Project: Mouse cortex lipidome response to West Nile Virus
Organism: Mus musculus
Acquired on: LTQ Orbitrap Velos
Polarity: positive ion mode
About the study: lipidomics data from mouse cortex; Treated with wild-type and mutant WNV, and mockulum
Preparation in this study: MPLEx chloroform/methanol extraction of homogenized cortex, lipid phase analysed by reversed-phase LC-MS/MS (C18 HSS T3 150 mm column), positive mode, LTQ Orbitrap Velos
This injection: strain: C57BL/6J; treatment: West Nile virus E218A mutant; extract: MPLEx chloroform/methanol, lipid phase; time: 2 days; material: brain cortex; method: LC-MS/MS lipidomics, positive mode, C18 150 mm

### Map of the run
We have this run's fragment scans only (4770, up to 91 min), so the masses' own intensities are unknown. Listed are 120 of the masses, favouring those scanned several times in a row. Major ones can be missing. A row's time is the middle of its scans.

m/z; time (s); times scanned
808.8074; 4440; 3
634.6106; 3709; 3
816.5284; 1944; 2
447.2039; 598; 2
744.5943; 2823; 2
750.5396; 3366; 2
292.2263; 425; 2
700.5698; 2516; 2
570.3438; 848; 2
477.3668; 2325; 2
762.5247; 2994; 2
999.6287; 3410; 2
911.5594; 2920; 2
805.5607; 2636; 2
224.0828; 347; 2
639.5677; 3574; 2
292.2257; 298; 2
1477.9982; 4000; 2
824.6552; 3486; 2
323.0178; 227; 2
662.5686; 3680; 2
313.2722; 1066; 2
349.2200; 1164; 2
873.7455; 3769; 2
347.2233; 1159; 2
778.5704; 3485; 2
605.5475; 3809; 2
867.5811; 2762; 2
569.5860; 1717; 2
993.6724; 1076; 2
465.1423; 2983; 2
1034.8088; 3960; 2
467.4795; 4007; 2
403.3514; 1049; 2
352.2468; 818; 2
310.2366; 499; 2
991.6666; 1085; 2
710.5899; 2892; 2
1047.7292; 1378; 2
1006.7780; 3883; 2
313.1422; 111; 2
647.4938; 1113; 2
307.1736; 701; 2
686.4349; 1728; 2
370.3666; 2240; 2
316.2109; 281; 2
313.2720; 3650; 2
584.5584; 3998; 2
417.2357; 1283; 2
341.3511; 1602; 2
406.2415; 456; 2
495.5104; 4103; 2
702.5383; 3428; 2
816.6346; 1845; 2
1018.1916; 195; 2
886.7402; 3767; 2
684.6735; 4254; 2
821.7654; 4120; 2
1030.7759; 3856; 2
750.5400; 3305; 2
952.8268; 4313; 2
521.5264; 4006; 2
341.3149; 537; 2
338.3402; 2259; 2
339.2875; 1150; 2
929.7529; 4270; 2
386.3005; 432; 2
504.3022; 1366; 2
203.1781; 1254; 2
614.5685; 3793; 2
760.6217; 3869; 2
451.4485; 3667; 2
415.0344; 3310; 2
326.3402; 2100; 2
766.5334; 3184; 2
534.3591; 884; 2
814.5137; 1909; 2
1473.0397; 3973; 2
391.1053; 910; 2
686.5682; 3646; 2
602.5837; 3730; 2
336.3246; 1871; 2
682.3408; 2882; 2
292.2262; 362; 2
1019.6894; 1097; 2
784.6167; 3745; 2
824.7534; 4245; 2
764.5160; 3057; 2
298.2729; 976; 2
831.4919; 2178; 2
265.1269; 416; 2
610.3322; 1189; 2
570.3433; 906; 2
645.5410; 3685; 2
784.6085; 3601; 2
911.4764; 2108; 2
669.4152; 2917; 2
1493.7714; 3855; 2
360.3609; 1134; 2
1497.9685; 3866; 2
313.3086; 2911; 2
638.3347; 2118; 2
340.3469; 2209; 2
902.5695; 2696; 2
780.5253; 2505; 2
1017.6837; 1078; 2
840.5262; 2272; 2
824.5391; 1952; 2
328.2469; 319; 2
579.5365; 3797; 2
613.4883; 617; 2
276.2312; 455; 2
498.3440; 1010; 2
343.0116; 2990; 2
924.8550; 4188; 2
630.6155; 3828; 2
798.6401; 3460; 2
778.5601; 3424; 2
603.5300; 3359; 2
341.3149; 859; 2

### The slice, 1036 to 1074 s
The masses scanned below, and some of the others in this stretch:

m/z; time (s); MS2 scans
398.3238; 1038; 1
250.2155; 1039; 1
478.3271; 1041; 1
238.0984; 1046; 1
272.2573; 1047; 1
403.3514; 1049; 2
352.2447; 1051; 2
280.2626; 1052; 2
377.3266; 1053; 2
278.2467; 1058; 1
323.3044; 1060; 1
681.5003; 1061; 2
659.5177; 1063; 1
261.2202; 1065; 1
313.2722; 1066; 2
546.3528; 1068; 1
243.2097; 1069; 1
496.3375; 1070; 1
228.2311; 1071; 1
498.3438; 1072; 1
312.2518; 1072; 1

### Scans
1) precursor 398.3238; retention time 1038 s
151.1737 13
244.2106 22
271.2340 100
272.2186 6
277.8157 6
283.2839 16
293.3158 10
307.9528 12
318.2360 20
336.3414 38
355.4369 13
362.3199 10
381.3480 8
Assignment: Ion formula probably C23H44NO4+. This scan alone may not settle the call.

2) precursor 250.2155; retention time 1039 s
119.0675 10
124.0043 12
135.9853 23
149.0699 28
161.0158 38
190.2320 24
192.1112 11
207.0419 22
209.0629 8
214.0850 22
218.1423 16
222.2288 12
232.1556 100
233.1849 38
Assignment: Ion formula probably C16H28NO+. This scan alone may not settle the call. Much of the strong signal is not assigned to this ion.

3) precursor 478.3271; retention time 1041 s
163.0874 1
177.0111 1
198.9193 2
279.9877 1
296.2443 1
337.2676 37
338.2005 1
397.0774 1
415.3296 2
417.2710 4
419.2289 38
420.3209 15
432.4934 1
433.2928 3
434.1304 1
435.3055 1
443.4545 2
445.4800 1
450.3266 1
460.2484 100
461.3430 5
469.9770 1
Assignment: Ion formula C24H49NO6P+; adduct and structure open. This scan alone may not settle the call.

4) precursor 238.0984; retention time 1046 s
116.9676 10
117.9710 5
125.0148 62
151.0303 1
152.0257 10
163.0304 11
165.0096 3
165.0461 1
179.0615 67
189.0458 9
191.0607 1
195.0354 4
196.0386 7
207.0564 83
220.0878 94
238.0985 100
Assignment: Neutral formula C13H16ClNO ([M+H]+); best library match Ketamine, SMILES CNC1(c2ccccc2Cl)CCCCC1=O.
Assigned peaks:
  238.0985 = precursor
  220.0878 = C13H15ClN+ (loss of H2O)
  207.0564 = C12H12ClO+ (loss of CH5N)
  189.0458 = C12H10Cl+
  179.0615 = C11H12Cl+ (loss of C2H5NO)
  163.0304 = C10H8Cl+ (loss of C3H9NO)
  152.0257 = C8H7ClN+ (loss of C5H10O)
  125.0148 = C7H6Cl+ chlorobenzyl

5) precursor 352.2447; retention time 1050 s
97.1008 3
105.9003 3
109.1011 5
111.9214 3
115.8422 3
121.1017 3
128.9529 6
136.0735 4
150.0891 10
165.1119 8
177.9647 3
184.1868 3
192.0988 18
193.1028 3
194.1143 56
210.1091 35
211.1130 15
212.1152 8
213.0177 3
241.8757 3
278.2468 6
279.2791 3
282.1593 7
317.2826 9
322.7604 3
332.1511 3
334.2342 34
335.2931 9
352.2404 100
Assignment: Tentative formulas, best first: C18H35NNaO4+ 0.23. Precursor loses H2O to 334.2342. Small ions: 121.1017 C9H13+, 109.1011 C8H13+, 97.1008 C7H13+.

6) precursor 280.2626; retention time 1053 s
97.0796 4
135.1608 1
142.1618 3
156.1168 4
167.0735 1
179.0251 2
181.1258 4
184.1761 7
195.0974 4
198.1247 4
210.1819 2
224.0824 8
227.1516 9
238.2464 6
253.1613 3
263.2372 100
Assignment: Ion formula C18H34NO+; adduct and structure open. Confidence 0.91.
Assigned peaks:
  263.2372 = C18H31O+ (loss of NH3)

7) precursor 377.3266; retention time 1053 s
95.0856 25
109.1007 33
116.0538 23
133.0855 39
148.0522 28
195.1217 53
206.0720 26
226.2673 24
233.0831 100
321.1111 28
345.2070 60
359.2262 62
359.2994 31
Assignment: Small ions: 133.0855 C6H13O3+, 109.1007 C8H13+, 95.0856 C7H11+.

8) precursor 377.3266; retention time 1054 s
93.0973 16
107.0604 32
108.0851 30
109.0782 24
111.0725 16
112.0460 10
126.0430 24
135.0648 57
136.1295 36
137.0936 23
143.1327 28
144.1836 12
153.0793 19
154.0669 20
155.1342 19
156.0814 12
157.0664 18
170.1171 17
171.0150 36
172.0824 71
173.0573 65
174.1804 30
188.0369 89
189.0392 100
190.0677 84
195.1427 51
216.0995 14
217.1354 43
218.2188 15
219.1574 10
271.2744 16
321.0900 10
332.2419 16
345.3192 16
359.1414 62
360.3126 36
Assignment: Small ions: 170.1171 C9H16NO2+, 107.0604 C6H7N2+.

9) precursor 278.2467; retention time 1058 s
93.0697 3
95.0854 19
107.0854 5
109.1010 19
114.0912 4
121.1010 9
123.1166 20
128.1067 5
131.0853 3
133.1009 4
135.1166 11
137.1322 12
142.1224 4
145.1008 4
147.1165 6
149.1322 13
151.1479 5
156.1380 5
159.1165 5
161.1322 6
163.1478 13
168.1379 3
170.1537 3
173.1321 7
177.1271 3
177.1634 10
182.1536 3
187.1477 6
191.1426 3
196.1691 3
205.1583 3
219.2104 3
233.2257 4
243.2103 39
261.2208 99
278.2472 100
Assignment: Ion formula C18H32NO+; adduct and structure open. Confidence 0.98.
Assigned peaks:
  278.2472 = precursor
  261.2208 = C18H29O+ (loss of NH3)
  243.2103 = C18H27+ (loss of H2O + NH3)
  233.2257 = C17H29+ (loss of CH3NO)
  177.1634 = C13H21+
  163.1478 = C12H19+
  161.1322 = C12H17+
  156.1380 = C9H18NO+
  151.1479 = C11H19+
  149.1322 = C11H17+
  147.1165 = C11H15+
  137.1322 = C10H17+
  135.1166 = C10H15+
  133.1009 = C10H13+
  128.1067 = C7H14NO+
  123.1166 = C9H15+
  121.1010 = C9H13+
  109.1010 = C8H13+
  107.0854 = C8H11+
  95.0854 = C7H11+

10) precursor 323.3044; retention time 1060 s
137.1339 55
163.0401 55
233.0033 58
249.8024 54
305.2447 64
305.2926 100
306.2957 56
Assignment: Ion formula C20H39N2O+; adduct and structure open. This scan alone may not settle the call.

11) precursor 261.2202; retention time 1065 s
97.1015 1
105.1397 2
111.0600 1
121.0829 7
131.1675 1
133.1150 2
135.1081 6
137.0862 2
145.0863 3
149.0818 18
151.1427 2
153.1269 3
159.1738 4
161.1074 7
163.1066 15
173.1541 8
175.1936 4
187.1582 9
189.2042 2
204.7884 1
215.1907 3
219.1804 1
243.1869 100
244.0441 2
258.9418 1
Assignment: Ion formula C18H29O+; adduct and structure open. This scan alone may not settle the call. Much of the strong signal is not assigned to this ion.

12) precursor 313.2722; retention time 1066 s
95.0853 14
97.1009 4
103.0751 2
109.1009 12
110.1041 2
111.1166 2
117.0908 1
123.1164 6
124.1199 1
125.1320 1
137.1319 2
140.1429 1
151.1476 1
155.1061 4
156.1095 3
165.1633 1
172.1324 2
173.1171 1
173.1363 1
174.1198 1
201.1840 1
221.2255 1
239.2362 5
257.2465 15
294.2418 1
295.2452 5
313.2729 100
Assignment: Probably MG 16:0, C19H38O4, as [M+H-H2O]+. Confidence 0.72.
Assigned peaks:
  313.2729 = precursor
  257.2465 = C16H33O2+ (loss of C3H4O)
  239.2362 = C16H31O+ (loss of C3H6O2)
  221.2255 = C16H29+ (loss of C3H8O3)
  173.1171 = C9H17O3+
  165.1633 = C12H21+
  155.1061 = C9H15O2+
  151.1476 = C11H19+
  137.1319 = C10H17+
  125.1320 = C9H17+
  123.1164 = C9H15+
  117.0908 = C6H13O2+
  111.1166 = C8H15+
  109.1009 = C8H13+
  103.0751 = C5H11O2+
  97.1009 = C7H13+
  95.0853 = C7H11+

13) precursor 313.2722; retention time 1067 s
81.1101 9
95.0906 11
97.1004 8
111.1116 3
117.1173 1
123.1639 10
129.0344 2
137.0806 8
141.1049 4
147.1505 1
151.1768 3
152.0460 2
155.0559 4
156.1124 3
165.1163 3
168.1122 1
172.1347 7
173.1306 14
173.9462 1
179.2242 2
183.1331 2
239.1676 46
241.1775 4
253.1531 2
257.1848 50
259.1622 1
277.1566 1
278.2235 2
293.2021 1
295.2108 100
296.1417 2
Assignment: Ion formula C19H37O3+; adduct and structure open. This scan alone may not settle the call. Much of the strong signal is not assigned to this ion.

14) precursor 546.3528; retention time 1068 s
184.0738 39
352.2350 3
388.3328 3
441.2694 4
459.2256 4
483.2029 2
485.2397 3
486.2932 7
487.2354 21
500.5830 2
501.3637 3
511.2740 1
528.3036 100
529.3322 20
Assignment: Ion formula C28H53NO7P+; adduct and structure open. This scan alone may not settle the call. Much of the strong signal is not assigned to this ion.

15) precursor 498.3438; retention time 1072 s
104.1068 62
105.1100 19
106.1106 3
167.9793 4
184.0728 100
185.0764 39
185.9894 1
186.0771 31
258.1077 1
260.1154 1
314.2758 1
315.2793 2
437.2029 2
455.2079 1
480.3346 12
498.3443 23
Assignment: Ion formula C24H51NO7P+; adduct and structure open. What was isolated is the M+2 isotope of that ion. Confidence 0.95.

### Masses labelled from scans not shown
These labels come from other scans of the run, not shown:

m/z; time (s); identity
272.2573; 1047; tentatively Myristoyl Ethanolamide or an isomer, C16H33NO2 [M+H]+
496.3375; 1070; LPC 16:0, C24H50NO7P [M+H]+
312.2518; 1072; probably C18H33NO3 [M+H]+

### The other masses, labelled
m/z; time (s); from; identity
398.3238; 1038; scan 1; tentatively C23H44NO4+
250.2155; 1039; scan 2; tentatively C16H28NO+ (the spectrum may be mixed)
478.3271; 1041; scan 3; probably C24H49NO6P+
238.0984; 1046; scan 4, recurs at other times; putatively Ketamine, C13H16ClNO [M+H]+ (perhaps background, or a peak's tail)
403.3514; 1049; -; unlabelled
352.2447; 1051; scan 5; unlabelled
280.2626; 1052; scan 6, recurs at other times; C18H34NO+ (perhaps background, or a peak's tail)
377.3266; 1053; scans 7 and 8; unlabelled
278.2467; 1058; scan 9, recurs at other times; C18H32NO+ (perhaps background, or a peak's tail)
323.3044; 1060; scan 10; probably C20H39N2O+
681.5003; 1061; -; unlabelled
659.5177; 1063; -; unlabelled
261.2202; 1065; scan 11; probably C18H29O+ (the spectrum may be mixed)
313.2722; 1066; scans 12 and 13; likely MG 16:0, C19H38O4 [M+H-H2O]+
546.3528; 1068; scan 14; probably C28H53NO7P+ (the spectrum may be mixed)
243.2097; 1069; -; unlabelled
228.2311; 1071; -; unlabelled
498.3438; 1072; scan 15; perhaps an isotope peak of C24H51NO7P+